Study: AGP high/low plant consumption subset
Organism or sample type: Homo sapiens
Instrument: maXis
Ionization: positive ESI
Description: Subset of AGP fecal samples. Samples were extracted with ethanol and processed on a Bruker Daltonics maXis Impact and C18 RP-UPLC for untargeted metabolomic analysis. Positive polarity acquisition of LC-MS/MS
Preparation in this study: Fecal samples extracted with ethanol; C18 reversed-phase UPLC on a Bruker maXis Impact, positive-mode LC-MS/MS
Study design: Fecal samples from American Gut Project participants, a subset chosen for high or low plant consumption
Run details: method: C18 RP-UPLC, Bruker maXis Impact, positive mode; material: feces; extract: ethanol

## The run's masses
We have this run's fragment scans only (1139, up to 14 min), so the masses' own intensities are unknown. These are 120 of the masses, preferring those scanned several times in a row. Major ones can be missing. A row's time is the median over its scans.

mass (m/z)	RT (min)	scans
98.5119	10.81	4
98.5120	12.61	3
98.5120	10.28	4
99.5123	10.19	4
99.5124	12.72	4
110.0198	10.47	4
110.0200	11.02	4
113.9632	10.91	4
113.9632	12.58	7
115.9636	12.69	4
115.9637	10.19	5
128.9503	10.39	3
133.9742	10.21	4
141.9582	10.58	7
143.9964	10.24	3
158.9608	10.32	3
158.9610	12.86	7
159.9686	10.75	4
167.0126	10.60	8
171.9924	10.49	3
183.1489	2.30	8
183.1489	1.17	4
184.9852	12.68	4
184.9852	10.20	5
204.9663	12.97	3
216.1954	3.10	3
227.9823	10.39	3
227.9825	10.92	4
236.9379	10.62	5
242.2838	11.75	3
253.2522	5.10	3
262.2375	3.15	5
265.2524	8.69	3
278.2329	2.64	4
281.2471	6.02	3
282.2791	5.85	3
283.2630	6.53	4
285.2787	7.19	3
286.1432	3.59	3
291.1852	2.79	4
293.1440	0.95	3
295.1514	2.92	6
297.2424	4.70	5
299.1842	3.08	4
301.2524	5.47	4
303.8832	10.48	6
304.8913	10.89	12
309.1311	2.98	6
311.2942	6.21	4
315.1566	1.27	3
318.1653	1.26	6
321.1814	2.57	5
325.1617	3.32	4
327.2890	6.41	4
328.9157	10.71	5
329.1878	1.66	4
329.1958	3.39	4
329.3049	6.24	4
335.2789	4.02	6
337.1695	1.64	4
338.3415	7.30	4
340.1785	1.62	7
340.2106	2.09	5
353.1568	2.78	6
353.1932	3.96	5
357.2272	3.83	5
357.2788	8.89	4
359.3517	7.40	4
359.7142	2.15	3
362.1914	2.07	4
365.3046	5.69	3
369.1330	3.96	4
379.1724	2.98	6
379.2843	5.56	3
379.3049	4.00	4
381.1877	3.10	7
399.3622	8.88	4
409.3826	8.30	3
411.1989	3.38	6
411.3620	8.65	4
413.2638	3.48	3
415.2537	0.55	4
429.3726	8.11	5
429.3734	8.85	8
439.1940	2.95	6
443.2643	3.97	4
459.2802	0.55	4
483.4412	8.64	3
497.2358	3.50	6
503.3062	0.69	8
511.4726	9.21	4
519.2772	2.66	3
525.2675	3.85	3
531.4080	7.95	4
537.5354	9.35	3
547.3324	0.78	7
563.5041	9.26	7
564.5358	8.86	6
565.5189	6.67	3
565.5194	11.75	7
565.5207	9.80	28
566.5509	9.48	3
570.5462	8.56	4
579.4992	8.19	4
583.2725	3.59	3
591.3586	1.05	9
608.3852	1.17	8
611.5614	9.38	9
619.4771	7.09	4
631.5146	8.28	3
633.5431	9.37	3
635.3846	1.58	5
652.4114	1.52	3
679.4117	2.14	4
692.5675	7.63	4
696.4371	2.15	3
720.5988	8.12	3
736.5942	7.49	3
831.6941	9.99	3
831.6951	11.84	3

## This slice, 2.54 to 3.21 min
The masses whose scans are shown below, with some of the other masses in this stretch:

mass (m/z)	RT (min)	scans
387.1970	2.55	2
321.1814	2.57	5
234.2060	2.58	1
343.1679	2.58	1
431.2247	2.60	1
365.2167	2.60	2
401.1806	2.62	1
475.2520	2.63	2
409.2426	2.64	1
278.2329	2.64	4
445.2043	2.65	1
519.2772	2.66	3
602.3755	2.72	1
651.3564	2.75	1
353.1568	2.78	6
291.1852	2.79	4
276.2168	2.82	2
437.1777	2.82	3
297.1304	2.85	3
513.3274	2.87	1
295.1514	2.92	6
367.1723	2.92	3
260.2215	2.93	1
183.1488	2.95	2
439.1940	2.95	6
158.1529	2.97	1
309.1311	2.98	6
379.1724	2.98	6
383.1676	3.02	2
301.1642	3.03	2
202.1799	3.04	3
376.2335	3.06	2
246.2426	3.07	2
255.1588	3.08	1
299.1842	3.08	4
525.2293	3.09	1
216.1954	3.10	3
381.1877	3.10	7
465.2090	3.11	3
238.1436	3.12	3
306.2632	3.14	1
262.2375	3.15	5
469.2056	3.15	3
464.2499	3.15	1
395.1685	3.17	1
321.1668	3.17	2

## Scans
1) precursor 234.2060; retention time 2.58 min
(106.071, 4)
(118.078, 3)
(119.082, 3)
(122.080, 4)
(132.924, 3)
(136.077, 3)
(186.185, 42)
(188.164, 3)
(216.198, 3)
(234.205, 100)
Ion formula C12H28NO3+; adduct and structure open.
Assigned peaks:
  234.205 precursor
  188.164 C10H22NO2+ (C2H6O lost)
  186.185 C11H24NO+ (CH4O2 lost)
  122.080 C4H12NO3+ (C8H16 lost)

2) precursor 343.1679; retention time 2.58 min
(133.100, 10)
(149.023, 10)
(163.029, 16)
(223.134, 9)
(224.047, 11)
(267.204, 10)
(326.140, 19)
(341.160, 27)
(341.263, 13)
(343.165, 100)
By mass alone: 133.100 C10H13+.

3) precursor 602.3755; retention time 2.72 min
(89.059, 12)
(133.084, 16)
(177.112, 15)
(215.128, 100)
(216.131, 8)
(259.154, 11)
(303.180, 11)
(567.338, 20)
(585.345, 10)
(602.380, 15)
C27H56NO13+; most likely C27H52O13 as [M+NH4]+. No structure assigned.
Assigned peaks:
  602.380 precursor
  585.345 C27H53O13+ (NH3 lost)
  567.338 C27H51O12+ (H2O + NH3 lost)
  303.180 C15H27O6+
  259.154 C13H23O5+
  215.128 C11H19O4+
  177.112 C8H17O4+
  89.059 C4H9O2+
Ranked candidates for C27H52O13 [M+NH4]+:
  0.15 O=C(O)CCCCCCCC(=O)OCCOCCOCCOCCOCCOCCOCCOCCOCCO (in silico)
  0.07 O=C(CCCCCCCC(=O)OCCOCCOCCOCCOCCO)OCCOCCOCCOCCO (in silico)
  0.78 not listed

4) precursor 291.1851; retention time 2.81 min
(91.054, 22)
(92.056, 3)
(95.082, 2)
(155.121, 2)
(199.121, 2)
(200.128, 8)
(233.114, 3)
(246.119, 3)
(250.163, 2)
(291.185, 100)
C20H23N2+; most likely C20H22N2 as [M+H]+. No structure assigned.
Assigned peaks:
  291.185 precursor
  91.054 C7H7+
Ranked candidates for C20H23N2 [M]+:
  0.14 1,3-dibenzyl-2,4,5-trimethyl-1H-imidazol-3-ium, Cc1c(C)[n+](Cc2ccccc2)c(C)n1Cc1ccccc1
  0.86 not listed

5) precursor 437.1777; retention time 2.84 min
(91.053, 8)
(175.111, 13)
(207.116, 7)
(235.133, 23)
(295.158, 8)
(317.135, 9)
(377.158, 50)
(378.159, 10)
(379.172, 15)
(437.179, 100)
C20H30NaO9+; most likely C20H30O9 as [M+Na]+. No structure assigned. Likely class: Carboxylic acids and derivatives.
Assigned peaks:
  437.179 precursor
  379.172 C18H28NaO7+ (C2H2O2 lost)
  317.135 C16H22NaO5+ (C4H8O4 lost)
  207.116 C16H15+
  175.111 C12H15O+
  91.053 C7H7+
Ranked candidates for C20H30O9 [M+Na]+:
  0.11 C=C(CCOC(C)=O)CC1CC(OC(C)=O)C(OC(C)=O)C(CCOC(C)=O)O1
  0.09 CC(=O)OC(C)CC(CC(CC1CC2CC(CC(=O)O2)O1)OC(C)=O)OC(C)=O (in silico)
  0.05 CC(=O)OC(C)CC(CC(CC1CC(OC(C)=O)C=CO1)OC(C)=O)OC(C)=O (in silico)
  0.04 C=CC(CC(COC(C)=O)OC(C)=O)OC(C=C)CC(COC(C)=O)OC(C)=O
  0.71 not listed

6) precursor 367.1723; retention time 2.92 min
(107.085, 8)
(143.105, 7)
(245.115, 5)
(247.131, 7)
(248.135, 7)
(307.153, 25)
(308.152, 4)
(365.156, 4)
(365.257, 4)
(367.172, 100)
Ion formula probably C17H28NaO7+.
Assigned peaks:
  367.172 precursor
  307.153 C17H23O5+
  247.131 C13H20NaO3+ (C4H8O4 lost)
  245.115 C13H18NaO3+ (C4H10O4 lost)
  107.085 C8H11+

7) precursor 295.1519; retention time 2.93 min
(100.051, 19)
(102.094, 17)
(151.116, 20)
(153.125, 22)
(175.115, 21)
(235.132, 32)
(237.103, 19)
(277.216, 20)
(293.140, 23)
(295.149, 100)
Neutral losses: C2H4O2 to 235.132.

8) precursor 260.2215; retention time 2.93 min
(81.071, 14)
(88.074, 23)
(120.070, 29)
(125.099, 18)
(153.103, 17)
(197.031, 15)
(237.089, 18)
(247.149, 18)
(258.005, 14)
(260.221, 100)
Ion formula C14H30NO3+; adduct and structure open. This scan alone may not settle the call.

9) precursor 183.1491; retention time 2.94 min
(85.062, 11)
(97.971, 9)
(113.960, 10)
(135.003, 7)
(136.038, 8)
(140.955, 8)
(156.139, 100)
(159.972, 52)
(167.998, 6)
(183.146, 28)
Ion formula C10H19N2O+; adduct and structure open. This scan alone may not settle the call.

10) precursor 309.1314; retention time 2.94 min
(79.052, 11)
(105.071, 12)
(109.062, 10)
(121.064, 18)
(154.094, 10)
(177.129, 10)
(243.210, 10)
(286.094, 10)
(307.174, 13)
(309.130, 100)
Not annotated.

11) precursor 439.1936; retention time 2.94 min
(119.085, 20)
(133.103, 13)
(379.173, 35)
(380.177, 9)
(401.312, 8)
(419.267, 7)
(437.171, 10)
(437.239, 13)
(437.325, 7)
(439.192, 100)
Neutral losses: C2H4O2 to 379.173. By mass alone: 119.085 C9H11+.

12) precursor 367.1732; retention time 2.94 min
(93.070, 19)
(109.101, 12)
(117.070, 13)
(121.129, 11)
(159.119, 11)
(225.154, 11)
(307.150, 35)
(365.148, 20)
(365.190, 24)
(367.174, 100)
By mass alone: 109.101 C8H13+, 93.070 C7H9+.

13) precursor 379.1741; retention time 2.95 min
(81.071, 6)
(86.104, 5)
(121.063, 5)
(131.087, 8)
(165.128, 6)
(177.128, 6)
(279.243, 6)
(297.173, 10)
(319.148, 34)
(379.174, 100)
Ion formula probably C18H28NaO7+. This scan alone may not settle the call.

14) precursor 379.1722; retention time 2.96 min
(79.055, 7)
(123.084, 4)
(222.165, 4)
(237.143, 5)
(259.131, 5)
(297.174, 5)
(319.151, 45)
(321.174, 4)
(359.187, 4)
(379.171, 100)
Ion formula probably C18H28NaO7+.
Assigned peaks:
  379.171 precursor
  319.151 C16H24NaO5+ (C2H4O2 lost)
  259.131 C14H20NaO3+ (C4H8O4 lost)
  79.055 C6H7+

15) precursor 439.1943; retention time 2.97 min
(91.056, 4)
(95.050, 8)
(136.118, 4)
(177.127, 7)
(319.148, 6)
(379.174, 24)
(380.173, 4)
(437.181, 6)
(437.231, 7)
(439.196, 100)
Neutral losses: C2H4O2 to 379.174.

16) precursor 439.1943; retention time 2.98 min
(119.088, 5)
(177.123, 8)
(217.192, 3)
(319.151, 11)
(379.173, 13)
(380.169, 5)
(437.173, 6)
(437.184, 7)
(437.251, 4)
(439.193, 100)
Ion formula probably C20H32NaO9+. This scan alone may not settle the call.

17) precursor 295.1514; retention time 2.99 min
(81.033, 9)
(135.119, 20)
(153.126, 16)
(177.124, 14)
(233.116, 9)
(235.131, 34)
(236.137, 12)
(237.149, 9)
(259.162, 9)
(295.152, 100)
Ion formula probably C14H24NaO5+.

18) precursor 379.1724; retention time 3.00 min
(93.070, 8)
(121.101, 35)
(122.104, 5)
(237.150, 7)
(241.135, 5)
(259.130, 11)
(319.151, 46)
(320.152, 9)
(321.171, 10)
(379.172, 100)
C18H28NaO7+; most likely C18H28O7 as [M+Na]+. No structure assigned. Likely class: Carboxylic acids and derivatives.
Assigned peaks:
  379.172 precursor
  319.151 C16H24NaO5+ (C2H4O2 lost)
  259.130 C14H20NaO3+ (C4H8O4 lost)
  121.101 C9H13+
  93.070 C7H9+

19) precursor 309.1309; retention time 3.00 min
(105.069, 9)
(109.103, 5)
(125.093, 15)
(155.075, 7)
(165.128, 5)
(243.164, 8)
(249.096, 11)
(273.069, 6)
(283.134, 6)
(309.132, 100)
Ion formula probably C14H22NaO6+.

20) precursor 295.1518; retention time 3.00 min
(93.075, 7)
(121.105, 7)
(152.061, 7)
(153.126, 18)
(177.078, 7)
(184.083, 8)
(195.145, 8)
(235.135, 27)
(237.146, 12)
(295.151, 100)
Ion formula C14H24NaO5+; adduct and structure open. This scan alone may not settle the call.

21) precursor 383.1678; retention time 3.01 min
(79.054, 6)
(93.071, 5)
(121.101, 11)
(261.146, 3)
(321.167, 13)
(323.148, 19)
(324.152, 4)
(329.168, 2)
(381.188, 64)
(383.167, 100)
C17H28NaO8+; most likely C17H28O8 as [M+Na]+. No structure assigned.

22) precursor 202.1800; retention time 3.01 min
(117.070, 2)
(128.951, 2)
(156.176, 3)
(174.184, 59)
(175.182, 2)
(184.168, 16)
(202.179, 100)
C11H24NO2+; most likely C11H23NO2 as [M+H]+. No structure assigned. This scan alone may not settle the call.
Assigned peaks:
  202.179 precursor
  174.184 C10H24NO+ (CO lost)

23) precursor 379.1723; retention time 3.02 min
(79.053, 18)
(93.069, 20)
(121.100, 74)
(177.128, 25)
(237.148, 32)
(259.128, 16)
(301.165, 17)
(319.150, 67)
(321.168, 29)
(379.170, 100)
C18H28NaO7+; most likely C18H28O7 as [M+Na]+. No structure assigned.
Assigned peaks:
  379.170 precursor
  319.150 C16H24NaO5+ (C2H4O2 lost)
  237.148 C14H21O3+ (C4H7NaO4 lost)
  121.100 C9H13+
  93.069 C7H9+
  79.053 C6H7+

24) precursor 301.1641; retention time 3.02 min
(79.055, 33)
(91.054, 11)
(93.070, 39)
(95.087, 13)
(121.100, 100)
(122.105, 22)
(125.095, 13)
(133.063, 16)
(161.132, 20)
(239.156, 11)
Ion formula C15H25O6+; adduct and structure open.
Assigned peaks:
  161.132 C12H17+ (C3H8O6 lost)
  125.095 C8H13O+ (C7H12O5 lost)
  121.100 C9H13+ (C6H12O6 lost)
  93.070 C7H9+
  91.054 C7H7+
  79.055 C6H7+

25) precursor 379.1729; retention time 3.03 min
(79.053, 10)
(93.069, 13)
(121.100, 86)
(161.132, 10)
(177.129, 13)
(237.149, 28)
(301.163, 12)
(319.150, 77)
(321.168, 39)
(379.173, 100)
Ion formula probably C18H28NaO7+. This scan alone may not settle the call.
Assigned peaks:
  321.168 C18H25O5+
  319.150 C16H24NaO5+ (C2H4O2 lost)
  161.132 C12H17+
  121.100 C9H13+
  93.069 C7H9+

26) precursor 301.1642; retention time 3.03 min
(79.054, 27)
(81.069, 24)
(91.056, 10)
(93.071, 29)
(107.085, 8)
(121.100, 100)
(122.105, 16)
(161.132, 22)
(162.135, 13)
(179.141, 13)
Ion formula C15H25O6+; adduct and structure open. This scan alone may not settle the call.
Assigned peaks:
  161.132 C12H17+ (C3H8O6 lost)
  121.100 C9H13+ (C6H12O6 lost)
  107.085 C8H11+ (C7H14O6 lost)
  81.069 C6H9+
  79.054 C6H7+

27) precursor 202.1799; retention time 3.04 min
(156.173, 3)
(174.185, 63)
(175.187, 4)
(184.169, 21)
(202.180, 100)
C11H24NO2+; most likely C11H23NO2 as [M+H]+. No structure assigned.
Assigned peaks:
  202.180 precursor
  184.169 C11H22NO+ (H2O lost)
  174.185 C10H24NO+ (CO lost)
Ranked candidates for C11H23NO2 [M+H]+:
  0.18 CCCCCCCCN(C=O)CCO (in silico)
  0.82 not listed

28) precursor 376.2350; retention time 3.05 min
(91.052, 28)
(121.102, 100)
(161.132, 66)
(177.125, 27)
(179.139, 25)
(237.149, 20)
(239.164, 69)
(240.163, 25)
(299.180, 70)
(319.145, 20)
By mass alone: 161.132 C12H17+.

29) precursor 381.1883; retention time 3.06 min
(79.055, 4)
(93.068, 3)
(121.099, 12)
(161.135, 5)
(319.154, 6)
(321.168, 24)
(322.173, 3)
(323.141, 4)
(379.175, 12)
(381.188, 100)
Ion formula probably C18H30NaO7+. This scan alone may not settle the call.

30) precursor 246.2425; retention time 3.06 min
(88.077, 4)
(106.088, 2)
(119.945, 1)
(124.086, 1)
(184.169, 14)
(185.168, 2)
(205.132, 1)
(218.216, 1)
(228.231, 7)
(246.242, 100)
Ion formula probably C14H32NO2+. This scan alone may not settle the call.
Assigned peaks:
  246.242 precursor
  228.231 C14H30NO+ (H2O lost)
  184.169 C11H22NO+
Ranked candidates for C14H28O2 [M+NH4]+:
  0.21 Myristic acid, CCCCCCCCCCCCCC(=O)O
  0.79 not listed

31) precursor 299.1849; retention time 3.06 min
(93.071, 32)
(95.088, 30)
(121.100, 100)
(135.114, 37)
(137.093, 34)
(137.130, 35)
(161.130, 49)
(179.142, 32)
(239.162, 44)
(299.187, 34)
Ion formula probably C16H27O5+. Much of the strong signal is not assigned to this ion.

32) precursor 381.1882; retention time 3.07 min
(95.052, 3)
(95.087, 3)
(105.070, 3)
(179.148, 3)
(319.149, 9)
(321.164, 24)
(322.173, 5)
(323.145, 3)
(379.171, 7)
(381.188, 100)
Ion formula C18H30NaO7+; adduct and structure open. This scan alone may not settle the call.

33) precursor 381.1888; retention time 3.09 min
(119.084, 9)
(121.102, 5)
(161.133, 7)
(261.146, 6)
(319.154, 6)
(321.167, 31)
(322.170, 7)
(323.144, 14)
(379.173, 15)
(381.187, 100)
C18H30NaO7+; most likely C18H30O7 as [M+Na]+. No structure assigned. This scan alone may not settle the call.
Assigned peaks:
  381.187 precursor
  321.167 C16H26NaO5+ (C2H4O2 lost)
  261.146 C14H22NaO3+ (C4H8O4 lost)
  119.084 C9H11+
Ranked candidates for C18H30O7 [M+Na]+:
  0.14 2-[6-(2,4-diacetyloxybutyl)-3-methyloxan-2-yl]ethyl acetate, CC(=O)OCCC(CC1CCC(C)C(CCOC(C)=O)O1)OC(C)=O
  0.86 not listed

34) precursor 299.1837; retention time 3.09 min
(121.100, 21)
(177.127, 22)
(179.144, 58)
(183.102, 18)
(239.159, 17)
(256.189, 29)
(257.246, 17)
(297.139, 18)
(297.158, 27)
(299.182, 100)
No annotation.

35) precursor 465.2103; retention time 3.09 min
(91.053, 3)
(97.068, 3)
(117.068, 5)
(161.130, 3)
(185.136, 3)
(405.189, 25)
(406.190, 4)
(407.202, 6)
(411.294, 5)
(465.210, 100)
Ion formula C22H34NaO9+; adduct and structure open. This scan alone may not settle the call.
Assigned peaks:
  465.210 precursor
  407.202 C20H32NaO7+ (C2H2O2 lost)
  405.189 C22H29O7+
  91.053 C7H7+

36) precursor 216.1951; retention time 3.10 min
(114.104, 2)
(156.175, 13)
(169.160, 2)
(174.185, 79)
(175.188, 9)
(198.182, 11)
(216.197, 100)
Ranked ion formulas (unconfirmed): C12H26NO2+, score 0.91. Top candidate: [M+H]+ of C12H25NO2. If C12H26NO2+: fragments: 174.185 C10H24NO+, 156.175 C10H22N+. Neutral losses: C2H2O to 174.185, C2H4O2 to 156.175.

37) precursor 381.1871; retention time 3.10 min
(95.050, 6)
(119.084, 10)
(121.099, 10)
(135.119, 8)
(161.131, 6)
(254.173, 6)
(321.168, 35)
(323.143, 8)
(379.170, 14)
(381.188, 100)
Ion formula probably C18H30NaO7+.
Assigned peaks:
  381.188 precursor
  321.168 C18H25O5+
  161.131 C12H17+
  119.084 C9H11+

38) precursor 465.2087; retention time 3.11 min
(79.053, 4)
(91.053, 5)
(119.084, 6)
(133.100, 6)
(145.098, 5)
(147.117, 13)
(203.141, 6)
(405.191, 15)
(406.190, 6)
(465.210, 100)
Ion formula C22H34NaO9+; adduct and structure open.
Assigned peaks:
  465.210 precursor
  405.191 C22H29O7+
  203.141 C12H20NaO+
  147.117 C11H15+
  133.100 C10H13+
  91.053 C7H7+

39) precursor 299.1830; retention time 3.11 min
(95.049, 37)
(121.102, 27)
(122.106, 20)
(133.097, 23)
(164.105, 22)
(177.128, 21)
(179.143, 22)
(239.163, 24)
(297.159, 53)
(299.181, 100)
Neutral losses: C2H4O2 to 239.163. By mass alone: 133.097 C5H13N2O2+, 95.049 C6H7O+.

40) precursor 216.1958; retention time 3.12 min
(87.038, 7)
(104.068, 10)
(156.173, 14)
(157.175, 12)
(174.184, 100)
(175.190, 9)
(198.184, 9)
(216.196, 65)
C12H26NO2+; most likely C12H25NO2 as [M+H]+. No structure assigned. This scan alone may not settle the call.
Assigned peaks:
  216.196 precursor
  198.184 C12H24NO+ (H2O lost)
  174.184 C10H24NO+ (C2H2O lost)

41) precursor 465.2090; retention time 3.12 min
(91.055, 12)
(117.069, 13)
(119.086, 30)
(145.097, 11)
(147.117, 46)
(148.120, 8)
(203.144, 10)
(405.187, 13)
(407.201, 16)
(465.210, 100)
Ion formula C22H34NaO9+; adduct and structure open. This scan alone may not settle the call.
Assigned peaks:
  465.210 precursor
  405.187 C20H30NaO7+ (C2H4O2 lost)
  147.117 C11H15+
  119.086 C9H11+
  117.069 C9H9+
  91.055 C7H7+

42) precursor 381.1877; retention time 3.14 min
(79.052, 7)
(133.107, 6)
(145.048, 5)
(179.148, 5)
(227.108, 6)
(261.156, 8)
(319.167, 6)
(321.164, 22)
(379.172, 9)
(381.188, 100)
Ion formula probably C18H30NaO7+.

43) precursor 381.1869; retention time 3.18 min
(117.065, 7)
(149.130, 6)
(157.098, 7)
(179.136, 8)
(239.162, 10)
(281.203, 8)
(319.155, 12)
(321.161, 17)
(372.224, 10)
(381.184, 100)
By mass alone: 117.065 C4H9N2O2+.

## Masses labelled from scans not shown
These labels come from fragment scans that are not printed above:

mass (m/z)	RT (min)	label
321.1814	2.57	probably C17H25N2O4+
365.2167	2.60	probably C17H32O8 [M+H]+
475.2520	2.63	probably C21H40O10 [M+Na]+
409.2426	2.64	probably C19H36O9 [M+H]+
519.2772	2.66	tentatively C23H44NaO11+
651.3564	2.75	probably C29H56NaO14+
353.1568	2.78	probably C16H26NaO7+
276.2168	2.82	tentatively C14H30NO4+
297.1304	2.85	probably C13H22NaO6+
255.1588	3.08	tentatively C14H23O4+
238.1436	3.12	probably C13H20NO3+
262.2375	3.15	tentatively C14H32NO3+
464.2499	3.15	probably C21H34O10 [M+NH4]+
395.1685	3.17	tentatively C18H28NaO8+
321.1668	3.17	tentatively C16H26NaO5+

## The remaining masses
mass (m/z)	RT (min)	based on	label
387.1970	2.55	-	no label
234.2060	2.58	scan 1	C12H28NO3+
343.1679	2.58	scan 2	no label
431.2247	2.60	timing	probably [M+Na]+ of the molecule that gives 409.2426 (C19H36O9)
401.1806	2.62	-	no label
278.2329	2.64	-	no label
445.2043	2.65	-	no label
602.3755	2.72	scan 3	probably C27H52O13 [M+NH4]+
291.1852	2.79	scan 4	probably C20H22N2 [M+H]+
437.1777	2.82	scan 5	probably C20H30O9 [M+Na]+
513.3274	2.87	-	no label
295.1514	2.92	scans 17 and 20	tentatively C14H24NaO5+
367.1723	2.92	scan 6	tentatively C17H28NaO7+
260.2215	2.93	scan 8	probably C14H30NO3+
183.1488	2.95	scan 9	probably C10H19N2O+
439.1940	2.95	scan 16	tentatively C20H32NaO9+
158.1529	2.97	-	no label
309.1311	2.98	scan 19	tentatively C14H22NaO6+
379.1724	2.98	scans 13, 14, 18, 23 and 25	probably C18H28O7 [M+Na]+
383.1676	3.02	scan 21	probably C17H28O8 [M+Na]+
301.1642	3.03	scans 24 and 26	C15H25O6+
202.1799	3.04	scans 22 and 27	probably C11H23NO2 [M+H]+
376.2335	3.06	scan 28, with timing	probably [M+NH4]+ of the molecule that gives 381.1877 (C18H30O7)
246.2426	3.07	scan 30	tentatively C14H32NO2+
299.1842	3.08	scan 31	tentatively C16H27O5+ (the spectrum may be mixed)
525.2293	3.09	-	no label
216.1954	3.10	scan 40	probably C12H25NO2 [M+H]+
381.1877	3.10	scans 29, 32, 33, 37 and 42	probably C18H30O7 [M+Na]+
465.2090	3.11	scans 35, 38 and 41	probably C22H34NaO9+
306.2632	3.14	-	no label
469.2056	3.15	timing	probably [M+Na]+ of the molecule that gives 464.2499 (C21H34O10)

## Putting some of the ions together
- At 2.64 min, 2 masses probably come from one molecule, C19H36O9: 409.2426 [M+H]+ and 431.2247 [M+Na]+.
- At 3.10 min, 2 masses probably come from one molecule, C18H30O7: 381.1877 [M+Na]+ and 376.2335 [M+NH4]+.
- At 3.15 min, 2 masses probably come from one molecule, C21H34O10: 464.2499 [M+NH4]+ and 469.2056 [M+Na]+.